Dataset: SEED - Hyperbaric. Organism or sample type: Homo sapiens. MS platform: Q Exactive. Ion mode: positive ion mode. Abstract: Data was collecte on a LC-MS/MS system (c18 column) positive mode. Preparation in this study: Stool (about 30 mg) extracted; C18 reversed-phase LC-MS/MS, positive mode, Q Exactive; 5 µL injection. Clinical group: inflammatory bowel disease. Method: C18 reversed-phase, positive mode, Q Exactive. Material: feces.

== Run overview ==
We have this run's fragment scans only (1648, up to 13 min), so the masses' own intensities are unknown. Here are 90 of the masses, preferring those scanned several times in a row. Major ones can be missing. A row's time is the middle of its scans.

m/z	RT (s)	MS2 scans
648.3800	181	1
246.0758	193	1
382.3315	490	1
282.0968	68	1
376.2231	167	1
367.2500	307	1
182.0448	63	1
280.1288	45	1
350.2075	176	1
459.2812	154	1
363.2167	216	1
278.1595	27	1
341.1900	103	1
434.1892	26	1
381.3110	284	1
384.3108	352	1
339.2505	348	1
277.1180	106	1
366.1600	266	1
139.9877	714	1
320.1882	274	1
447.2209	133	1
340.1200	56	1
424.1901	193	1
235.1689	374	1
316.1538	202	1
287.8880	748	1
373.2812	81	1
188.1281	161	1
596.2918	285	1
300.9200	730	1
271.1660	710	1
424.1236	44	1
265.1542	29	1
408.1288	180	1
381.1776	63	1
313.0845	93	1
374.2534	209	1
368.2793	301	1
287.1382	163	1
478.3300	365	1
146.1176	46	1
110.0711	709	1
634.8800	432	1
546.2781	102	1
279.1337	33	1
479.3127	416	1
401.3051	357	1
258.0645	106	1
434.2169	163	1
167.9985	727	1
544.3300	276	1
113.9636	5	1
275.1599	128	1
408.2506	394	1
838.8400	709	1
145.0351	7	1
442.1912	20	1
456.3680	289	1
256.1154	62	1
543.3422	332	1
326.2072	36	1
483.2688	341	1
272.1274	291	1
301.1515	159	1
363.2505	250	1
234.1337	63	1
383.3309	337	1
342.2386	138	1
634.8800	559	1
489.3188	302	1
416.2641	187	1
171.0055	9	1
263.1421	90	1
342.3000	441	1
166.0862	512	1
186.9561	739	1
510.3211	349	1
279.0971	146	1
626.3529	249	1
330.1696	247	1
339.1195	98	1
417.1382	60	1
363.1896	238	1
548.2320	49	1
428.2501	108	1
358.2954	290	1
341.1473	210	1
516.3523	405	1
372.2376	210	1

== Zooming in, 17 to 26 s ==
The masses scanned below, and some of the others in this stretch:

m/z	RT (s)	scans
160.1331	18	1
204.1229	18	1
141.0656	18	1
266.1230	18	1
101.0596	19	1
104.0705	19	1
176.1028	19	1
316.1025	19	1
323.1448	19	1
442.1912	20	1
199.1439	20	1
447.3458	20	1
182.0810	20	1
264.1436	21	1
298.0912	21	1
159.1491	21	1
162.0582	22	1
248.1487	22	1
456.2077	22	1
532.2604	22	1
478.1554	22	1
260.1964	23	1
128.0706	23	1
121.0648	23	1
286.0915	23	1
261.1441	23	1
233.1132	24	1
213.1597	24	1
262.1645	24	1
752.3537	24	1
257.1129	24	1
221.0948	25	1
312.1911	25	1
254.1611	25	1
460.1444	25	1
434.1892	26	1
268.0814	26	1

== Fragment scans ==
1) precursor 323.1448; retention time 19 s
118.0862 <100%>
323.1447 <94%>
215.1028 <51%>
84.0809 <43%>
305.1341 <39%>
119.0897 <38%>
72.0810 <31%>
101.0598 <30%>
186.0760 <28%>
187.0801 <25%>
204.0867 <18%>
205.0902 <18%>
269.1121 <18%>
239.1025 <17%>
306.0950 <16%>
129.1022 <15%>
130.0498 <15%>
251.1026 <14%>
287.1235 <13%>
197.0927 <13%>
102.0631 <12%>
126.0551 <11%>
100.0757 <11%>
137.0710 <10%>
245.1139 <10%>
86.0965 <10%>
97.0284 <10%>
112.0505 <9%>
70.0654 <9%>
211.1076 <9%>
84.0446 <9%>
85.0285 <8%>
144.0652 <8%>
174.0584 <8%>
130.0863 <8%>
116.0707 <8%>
Ion formula probably C12H23N2O8+.
Annotated peaks:
m/z 70.0654 C4H8N+
m/z 72.0810 C4H10N+
m/z 84.0446 C4H6NO+
m/z 84.0809 C5H10N+
m/z 85.0285 C4H5O2+
m/z 86.0965 C5H12N+
m/z 97.0284 C5H5O2+
m/z 100.0757 C5H10NO+
m/z 101.0598 C5H9O2+
m/z 116.0707 C5H10NO2+
m/z 118.0862 C5H12NO2+
m/z 126.0551 C6H8NO2+
m/z 129.1022 C6H13N2O+
m/z 130.0498 C5H8NO3+
m/z 130.0863 C6H12NO2+
m/z 137.0710 C7H9N2O+
m/z 144.0652 C6H10NO3+
m/z 186.0760 C8H12NO4+
m/z 197.0927 C9H13N2O3+
m/z 204.0867 C8H14NO5+
m/z 211.1076 C10H15N2O3+
m/z 215.1028 C9H15N2O4+
m/z 239.1025 C11H15N2O4+
m/z 245.1139 C10H17N2O5+ loss of C2H6O3
m/z 251.1026 C12H15N2O4+
m/z 269.1121 C12H17N2O5+ loss of 3 H2O
m/z 287.1235 C12H19N2O6+ loss of 2 H2O
m/z 305.1341 C12H21N2O7+ loss of H2O
m/z 323.1447 C12H23N2O8+ (precursor)

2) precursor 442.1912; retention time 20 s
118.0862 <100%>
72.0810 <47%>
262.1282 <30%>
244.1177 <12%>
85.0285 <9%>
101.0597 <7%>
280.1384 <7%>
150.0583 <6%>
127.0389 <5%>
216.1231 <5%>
The ion is C17H32NO12+.
Annotated peaks:
m/z 72.0810 C4H10N+
m/z 85.0285 C4H5O2+
m/z 101.0597 C5H9O2+
m/z 118.0862 C5H12NO2+
m/z 127.0389 C6H7O3+
m/z 216.1231 C10H18NO4+
m/z 244.1177 C11H18NO5+
m/z 262.1282 C11H20NO6+
m/z 280.1384 C11H22NO7+

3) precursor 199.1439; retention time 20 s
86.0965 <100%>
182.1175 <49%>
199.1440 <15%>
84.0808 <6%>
Level 3: related to the [M+H]+ ion of C3 1 N-Acyl Cadaverine, C=CC(=O)NCCCCCN, with +C2H2O (+42.0106 Da). (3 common, 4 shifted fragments) Likely C10H18N2O2, observed as [M+H]+. The formula is firmer than the structure.
Annotated peaks:
m/z 84.0808 C5H10N+
m/z 86.0965 C5H12N+
m/z 182.1175 C10H16NO2+ loss of NH3
m/z 199.1440 C10H19N2O2+ (precursor)

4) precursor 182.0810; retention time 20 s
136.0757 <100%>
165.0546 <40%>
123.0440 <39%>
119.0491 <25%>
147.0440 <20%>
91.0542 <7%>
Neutral formula C9H11NO3 ([M+H]+); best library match Tyrosine, SMILES NC(Cc1ccc(O)cc1)C(=O)O.
Annotated peaks:
m/z 91.0542 C7H7+ loss of C2H5NO3
m/z 119.0491 C8H7O+ loss of CH5NO2
m/z 123.0440 C7H7O2+ loss of C2H5NO
m/z 136.0757 C8H10NO+ loss of CH2O2
m/z 147.0440 C9H7O2+ loss of H2O + NH3
m/z 165.0546 C9H9O3+ loss of NH3

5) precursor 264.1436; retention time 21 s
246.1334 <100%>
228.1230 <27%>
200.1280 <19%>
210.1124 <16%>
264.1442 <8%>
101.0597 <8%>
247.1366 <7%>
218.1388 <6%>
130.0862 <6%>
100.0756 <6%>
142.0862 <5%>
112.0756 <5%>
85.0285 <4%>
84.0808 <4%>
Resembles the [M+H]+ spectrum of a known compound (CC(CO)NC(C=O)C(O)C(O)C(O)CO, m/z 238.1285); the precursor differs by +C2H2. 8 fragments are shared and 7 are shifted. Formula C11H21NO6, [M+H]+. The link is tentative.
Annotated peaks:
m/z 84.0808 C5H10N+
m/z 85.0285 C4H5O2+
m/z 100.0756 C5H10NO+
m/z 112.0756 C6H10NO+
m/z 130.0862 C6H12NO2+
m/z 142.0862 C7H12NO2+
m/z 200.1280 C10H18NO3+ loss of CH2O2 + H2O
m/z 210.1124 C11H16NO3+ loss of 3 H2O
m/z 228.1230 C11H18NO4+ loss of 2 H2O
m/z 246.1334 C11H20NO5+ loss of H2O
m/z 264.1442 C11H22NO6+ (precursor)

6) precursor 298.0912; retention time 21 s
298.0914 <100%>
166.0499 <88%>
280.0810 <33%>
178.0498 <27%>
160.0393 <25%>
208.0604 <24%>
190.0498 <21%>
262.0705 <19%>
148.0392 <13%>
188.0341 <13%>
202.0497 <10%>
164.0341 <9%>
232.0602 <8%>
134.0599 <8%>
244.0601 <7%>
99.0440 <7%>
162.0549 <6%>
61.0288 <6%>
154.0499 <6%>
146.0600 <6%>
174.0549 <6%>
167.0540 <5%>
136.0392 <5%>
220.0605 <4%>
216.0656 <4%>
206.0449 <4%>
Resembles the [M+H]+ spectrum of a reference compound (CC(O)(CC(Nc1cc(C(=O)O)ccc1O)C(=O)O)C(=O)O, m/z 314.0870); the precursor differs by -O. 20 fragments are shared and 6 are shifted. So [M+H]+ of C13H15NO7. Treat the relationship as a lead only.
Annotated peaks:
m/z 134.0599 C8H8NO+
m/z 136.0392 C7H6NO2+
m/z 146.0600 C9H8NO+
m/z 148.0392 C8H6NO2+
m/z 154.0499 C7H8NO3+
m/z 160.0393 C9H6NO2+
m/z 162.0549 C9H8NO2+
m/z 164.0341 C8H6NO3+
m/z 166.0499 C8H8NO3+
m/z 174.0549 C10H8NO2+
m/z 178.0498 C9H8NO3+
m/z 190.0498 C10H8NO3+
m/z 206.0449 C10H8NO4+ loss of C3H8O3
m/z 208.0604 C10H10NO4+ loss of C3H6O3
m/z 216.0656 C12H10NO3+
m/z 232.0602 C12H10NO4+
m/z 244.0601 C13H10NO4+ loss of 3 H2O
m/z 262.0705 C13H12NO5+ loss of 2 H2O
m/z 280.0810 C13H14NO6+ loss of H2O
m/z 298.0914 C13H16NO7+ (precursor)

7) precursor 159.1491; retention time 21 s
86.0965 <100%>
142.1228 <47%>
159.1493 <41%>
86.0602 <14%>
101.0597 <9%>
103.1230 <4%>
C8H18N2O, seen as [M+H]+. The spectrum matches C3:0 Cadaverine, N(CCCCCN)C(=O)CC (MSI level 2).
Annotated peaks:
m/z 86.0602 C4H8NO+ from *CNC(=O)CC
m/z 86.0965 C5H12N+ from *CCCCCN
m/z 103.1230 C5H15N2+ from *NCCCCCN
m/z 142.1228 C8H16NO+ loss of NH3
m/z 159.1493 C8H19N2O+ (precursor)

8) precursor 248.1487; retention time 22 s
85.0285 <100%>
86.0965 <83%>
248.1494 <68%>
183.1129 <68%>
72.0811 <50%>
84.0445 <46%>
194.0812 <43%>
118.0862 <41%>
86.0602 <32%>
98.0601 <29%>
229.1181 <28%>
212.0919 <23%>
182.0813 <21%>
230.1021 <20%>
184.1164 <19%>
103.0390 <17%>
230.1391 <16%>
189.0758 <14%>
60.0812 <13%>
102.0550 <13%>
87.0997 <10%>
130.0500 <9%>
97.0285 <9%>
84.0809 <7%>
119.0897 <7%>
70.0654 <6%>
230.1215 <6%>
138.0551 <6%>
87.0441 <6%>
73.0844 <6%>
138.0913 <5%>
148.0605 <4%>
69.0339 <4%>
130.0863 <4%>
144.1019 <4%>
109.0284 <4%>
Fragments are those of a acylcarnitine. Mass fits CAR 4:0;O, C11H21NO5, as [M+H]+.
Annotated peaks:
m/z 60.0812 C3H10N+
m/z 69.0339 C4H5O+
m/z 70.0654 C4H8N+
m/z 72.0811 C4H10N+
m/z 84.0445 C4H6NO+
m/z 84.0809 C5H10N+
m/z 85.0285 C4H5O2+
m/z 86.0602 C4H8NO+
m/z 86.0965 C5H12N+
m/z 87.0441 C4H7O2+
m/z 97.0285 C5H5O2+
m/z 98.0601 C5H8NO+
m/z 102.0550 C4H8NO2+
m/z 103.0390 C4H7O3+
m/z 109.0284 C6H5O2+
m/z 118.0862 C5H12NO2+
m/z 130.0500 C5H8NO3+
m/z 130.0863 C6H12NO2+
m/z 138.0913 C8H12NO+
m/z 144.1019 C7H14NO2+
m/z 148.0605 C5H10NO4+
m/z 182.0813 C9H12NO3+
m/z 189.0758 C8H13O5+ loss of C3H9N
m/z 230.1391 C11H20NO4+ loss of H2O
m/z 248.1494 C11H22NO5+ (precursor)

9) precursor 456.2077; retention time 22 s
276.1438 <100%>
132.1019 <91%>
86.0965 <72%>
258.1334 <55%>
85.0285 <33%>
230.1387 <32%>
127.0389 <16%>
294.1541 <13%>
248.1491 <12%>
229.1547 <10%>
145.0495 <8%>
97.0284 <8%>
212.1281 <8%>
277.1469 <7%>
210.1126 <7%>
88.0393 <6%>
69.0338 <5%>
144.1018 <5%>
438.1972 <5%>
The ion is C18H34NO12+.
Annotated peaks:
m/z 69.0338 C4H5O+
m/z 85.0285 C4H5O2+
m/z 86.0965 C5H12N+
m/z 88.0393 C3H6NO2+
m/z 97.0284 C5H5O2+
m/z 127.0389 C6H7O3+
m/z 132.1019 C6H14NO2+
m/z 144.1018 C7H14NO2+
m/z 145.0495 C6H9O4+
m/z 210.1126 C11H16NO3+
m/z 212.1281 C11H18NO3+
m/z 230.1387 C11H20NO4+
m/z 248.1491 C11H22NO5+
m/z 258.1334 C12H20NO5+
m/z 276.1438 C12H22NO6+
m/z 294.1541 C12H24NO7+
m/z 438.1972 C18H32NO11+ loss of H2O

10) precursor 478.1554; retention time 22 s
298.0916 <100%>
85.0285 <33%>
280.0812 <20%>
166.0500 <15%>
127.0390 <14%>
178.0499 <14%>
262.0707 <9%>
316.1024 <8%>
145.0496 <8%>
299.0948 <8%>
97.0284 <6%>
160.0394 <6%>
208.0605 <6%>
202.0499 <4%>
The ion is C19H28NO13+. Likely class: Benzene and substituted derivatives.
Annotated peaks:
m/z 85.0285 C4H5O2+
m/z 97.0284 C5H5O2+
m/z 127.0390 C6H7O3+
m/z 145.0496 C6H9O4+
m/z 160.0394 C9H6NO2+
m/z 166.0500 C8H8NO3+
m/z 178.0499 C9H8NO3+
m/z 202.0499 C11H8NO3+
m/z 208.0605 C10H10NO4+
m/z 262.0707 C13H12NO5+
m/z 280.0812 C13H14NO6+
m/z 298.0916 C13H16NO7+
m/z 316.1024 C13H18NO8+

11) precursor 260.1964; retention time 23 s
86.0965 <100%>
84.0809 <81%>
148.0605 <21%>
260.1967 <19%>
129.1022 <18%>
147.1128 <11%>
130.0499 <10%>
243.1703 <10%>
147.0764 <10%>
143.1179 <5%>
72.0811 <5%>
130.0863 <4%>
C12H26N3O3+; most likely C12H25N3O3 as [M+H]+. No structure assigned.
Candidates for C12H25N3O3 [M+H]+, with the chance of each:
isoleucyl-lysine, CCC(C)C(N)C(=O)NC(CCCCN)C(=O)O 0.17
leucyllysine, CC(C)CC(N)C(=O)NC(CCCCN)C(=O)O 0.10
H-Lys-Leu-OH, CC(C)CC(NC(=O)C(N)CCCCN)C(=O)O 0.04
Lysyl-Isoleucine, CCC(C)C(NC(=O)C(N)CCCCN)C(=O)O 0.04
something else 0.65
Annotated peaks:
m/z 72.0811 C4H10N+
m/z 84.0809 C5H10N+
m/z 86.0965 C5H12N+
m/z 129.1022 C6H13N2O+
m/z 130.0499 C5H8NO3+
m/z 130.0863 C6H12NO2+
m/z 143.1179 C7H15N2O+
m/z 147.0764 C5H11N2O3+
m/z 147.1128 C6H15N2O2+
m/z 243.1703 C12H23N2O3+ loss of NH3
m/z 260.1967 C12H26N3O3+ (precursor)

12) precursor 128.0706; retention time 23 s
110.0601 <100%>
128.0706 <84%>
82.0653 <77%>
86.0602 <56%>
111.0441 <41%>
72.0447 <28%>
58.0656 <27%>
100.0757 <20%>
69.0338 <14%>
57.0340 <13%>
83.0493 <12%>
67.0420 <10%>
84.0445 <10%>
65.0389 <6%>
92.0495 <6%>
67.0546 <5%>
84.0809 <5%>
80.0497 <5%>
The ion is C6H10NO2+.
Annotated peaks:
m/z 57.0340 C3H5O+ loss of C3H5NO
m/z 58.0656 C3H8N+ loss of C3H2O2
m/z 65.0389 C5H5+ loss of CH5NO2
m/z 67.0546 C5H7+ loss of CH3NO2
m/z 69.0338 C4H5O+ loss of C2H5NO
m/z 72.0447 C3H6NO+ loss of C3H4O
m/z 80.0497 C5H6N+ loss of CH4O2
m/z 82.0653 C5H8N+ loss of CH2O2
m/z 83.0493 C5H7O+ loss of CH3NO
m/z 84.0445 C4H6NO+ loss of C2H4O
m/z 84.0809 C5H10N+ loss of CO2
m/z 86.0602 C4H8NO+ loss of C2H2O
m/z 92.0495 C6H6N+ loss of 2 H2O
m/z 100.0757 C5H10NO+ loss of CO
m/z 110.0601 C6H8NO+ loss of H2O
m/z 111.0441 C6H7O2+ loss of NH3
m/z 128.0706 C6H10NO2+ (precursor)

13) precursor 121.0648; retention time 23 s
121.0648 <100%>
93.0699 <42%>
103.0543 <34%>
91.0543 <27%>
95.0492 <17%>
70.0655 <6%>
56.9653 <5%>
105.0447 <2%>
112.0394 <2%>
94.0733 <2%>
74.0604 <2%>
Level 4: C8H9O+.
Annotated peaks:
m/z 91.0543 C7H7+ loss of CH2O
m/z 93.0699 C7H9+ loss of CO
m/z 95.0492 C6H7O+ loss of C2H2
m/z 103.0543 C8H7+ loss of H2O
m/z 121.0648 C8H9O+ (precursor)

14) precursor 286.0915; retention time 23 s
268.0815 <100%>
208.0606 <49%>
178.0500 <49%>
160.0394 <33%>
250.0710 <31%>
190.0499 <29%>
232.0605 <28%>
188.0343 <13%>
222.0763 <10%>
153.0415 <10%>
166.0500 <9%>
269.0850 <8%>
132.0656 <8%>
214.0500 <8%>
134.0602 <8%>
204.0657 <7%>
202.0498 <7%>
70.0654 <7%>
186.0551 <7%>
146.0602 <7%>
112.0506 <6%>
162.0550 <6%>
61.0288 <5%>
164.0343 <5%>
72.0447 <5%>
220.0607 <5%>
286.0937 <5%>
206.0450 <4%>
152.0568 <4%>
C12H16NO7+; most likely C12H15NO7 as [M+H]+. No structure assigned.
Annotated peaks:
m/z 61.0288 C2H5O2+
m/z 70.0654 C4H8N+
m/z 72.0447 C3H6NO+
m/z 132.0656 C5H10NO3+
m/z 134.0602 C8H8NO+
m/z 146.0602 C9H8NO+
m/z 160.0394 C9H6NO2+
m/z 162.0550 C9H8NO2+
m/z 164.0343 C8H6NO3+
m/z 166.0500 C8H8NO3+
m/z 178.0500 C9H8NO3+
m/z 186.0551 C11H8NO2+
m/z 188.0343 C10H6NO3+
m/z 190.0499 C10H8NO3+
m/z 202.0498 C11H8NO3+
m/z 204.0657 C11H10NO3+
m/z 206.0450 C10H8NO4+
m/z 208.0606 C10H10NO4+ loss of C2H6O3
m/z 214.0500 C12H8NO3+
m/z 220.0607 C11H10NO4+
m/z 222.0763 C11H12NO4+ loss of CH2O2 + H2O
m/z 232.0605 C12H10NO4+ loss of 3 H2O
m/z 250.0710 C12H12NO5+ loss of 2 H2O
m/z 268.0815 C12H14NO6+ loss of H2O
m/z 286.0937 C12H16NO7+ (precursor)

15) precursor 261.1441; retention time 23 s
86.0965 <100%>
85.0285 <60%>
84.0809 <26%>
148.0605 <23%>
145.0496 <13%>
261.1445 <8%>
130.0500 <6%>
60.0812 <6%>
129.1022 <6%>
C11H20N2O5, [M+H]+: Leu-Glu or an isomer (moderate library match). C(N)(CC(C)C)C(=O)NC(CCC(=O)O)C(=O)O.
Annotated peaks:
m/z 84.0809 C5H10N+
m/z 85.0285 C4H5O2+
m/z 86.0965 C5H12N+
m/z 129.1022 C6H13N2O+
m/z 130.0500 C5H8NO3+
m/z 148.0605 C5H10NO4+
m/z 261.1445 C11H21N2O5+ (precursor)

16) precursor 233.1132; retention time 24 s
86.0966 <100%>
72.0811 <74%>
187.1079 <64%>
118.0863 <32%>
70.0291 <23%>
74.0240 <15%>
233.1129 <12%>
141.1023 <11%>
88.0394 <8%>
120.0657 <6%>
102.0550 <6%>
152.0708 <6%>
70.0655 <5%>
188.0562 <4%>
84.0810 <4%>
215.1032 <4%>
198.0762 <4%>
C9H17N2O5+; most likely C9H16N2O5 as [M+H]+. No structure assigned. Likely class: Carboxylic acids and derivatives.
Candidates for C9H16N2O5 [M+H]+, with the chance of each:
Aspartyl-Valine, CC(C)C(NC(=O)C(N)CC(=O)O)C(=O)O 0.18
something else 0.82
Annotated peaks:
m/z 70.0291 C3H4NO+
m/z 70.0655 C4H8N+
m/z 72.0811 C4H10N+
m/z 74.0240 C2H4NO2+
m/z 84.0810 C5H10N+
m/z 86.0966 C5H12N+
m/z 88.0394 C3H6NO2+
m/z 102.0550 C4H8NO2+
m/z 118.0863 C5H12NO2+
m/z 120.0657 C4H10NO3+
m/z 141.1023 C7H13N2O+ loss of C2H4O4
m/z 152.0708 C8H10NO2+
m/z 187.1079 C8H15N2O3+ loss of CH2O2
m/z 188.0562 C7H10NO5+ loss of C2H7N
m/z 198.0762 C9H12NO4+ loss of H2O + NH3
m/z 215.1032 C9H15N2O4+ loss of H2O
m/z 233.1129 C9H17N2O5+ (precursor)

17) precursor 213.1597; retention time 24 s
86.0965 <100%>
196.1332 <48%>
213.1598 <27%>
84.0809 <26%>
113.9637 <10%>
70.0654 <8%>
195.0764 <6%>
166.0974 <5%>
The ion is C11H21N2O2+.
Annotated peaks:
m/z 70.0654 C4H8N+
m/z 84.0809 C5H10N+
m/z 86.0965 C5H12N+
m/z 196.1332 C11H18NO2+ loss of NH3
m/z 213.1598 C11H21N2O2+ (precursor)

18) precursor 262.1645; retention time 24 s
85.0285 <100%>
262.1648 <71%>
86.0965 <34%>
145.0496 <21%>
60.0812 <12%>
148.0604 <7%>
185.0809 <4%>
acylcarnitine; CAR 5:0;O; C12H23NO5; [M+H]+.
Annotated peaks:
m/z 60.0812 C3H10N+
m/z 85.0285 C4H5O2+
m/z 86.0965 C5H12N+
m/z 145.0496 C6H9O4+
m/z 148.0604 C5H10NO4+
m/z 185.0809 C9H13O4+
m/z 262.1648 C12H24NO5+ (precursor)

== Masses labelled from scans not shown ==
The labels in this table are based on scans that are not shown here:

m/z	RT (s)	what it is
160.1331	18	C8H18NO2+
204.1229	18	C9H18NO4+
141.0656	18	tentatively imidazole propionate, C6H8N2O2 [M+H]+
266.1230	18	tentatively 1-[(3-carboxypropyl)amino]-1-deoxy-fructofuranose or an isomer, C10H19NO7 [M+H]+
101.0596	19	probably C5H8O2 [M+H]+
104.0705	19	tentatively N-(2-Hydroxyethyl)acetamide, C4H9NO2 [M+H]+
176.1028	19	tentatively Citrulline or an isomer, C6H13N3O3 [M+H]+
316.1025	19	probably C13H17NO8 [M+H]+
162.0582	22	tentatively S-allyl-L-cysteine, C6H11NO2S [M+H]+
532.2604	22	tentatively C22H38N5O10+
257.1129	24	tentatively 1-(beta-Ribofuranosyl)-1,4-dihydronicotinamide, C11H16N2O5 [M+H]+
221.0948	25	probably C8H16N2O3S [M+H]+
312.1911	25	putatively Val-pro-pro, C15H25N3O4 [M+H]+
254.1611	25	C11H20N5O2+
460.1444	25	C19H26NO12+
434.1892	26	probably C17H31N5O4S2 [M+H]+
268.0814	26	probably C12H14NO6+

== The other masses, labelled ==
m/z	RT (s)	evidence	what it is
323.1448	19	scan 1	tentatively C12H23N2O8+
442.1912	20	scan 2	C17H32NO12+
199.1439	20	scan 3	probably C10H18N2O2 [M+H]+
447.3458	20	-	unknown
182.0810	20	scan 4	putatively Tyrosine, C9H11NO3 [M+H]+
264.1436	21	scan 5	probably C11H21NO6 [M+H]+
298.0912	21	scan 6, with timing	probably [M+H-H2O]+ of the molecule that gives 316.1025 (C13H17NO8)
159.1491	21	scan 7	putatively C3:0 Cadaverine, C8H18N2O [M+H]+
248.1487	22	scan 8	CAR 4:0;O, C11H21NO5 [M+H]+
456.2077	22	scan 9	C18H34NO12+
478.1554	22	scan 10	C19H28NO13+
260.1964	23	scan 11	probably C12H25N3O3 [M+H]+
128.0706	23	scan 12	C6H10NO2+
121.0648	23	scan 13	C8H9O+
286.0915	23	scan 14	probably C12H15NO7 [M+H]+
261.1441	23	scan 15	tentatively Leu-Glu or an isomer, C11H20N2O5 [M+H]+
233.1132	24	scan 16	probably C9H16N2O5 [M+H]+
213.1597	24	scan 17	C11H21N2O2+
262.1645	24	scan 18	CAR 5:0;O, C12H23NO5 [M+H]+
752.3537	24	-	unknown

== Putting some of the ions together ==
- At 19 s, 2 masses probably come from one molecule, C13H17NO8: 316.1025 [M+H]+ and 298.0912 [M+H-H2O]+.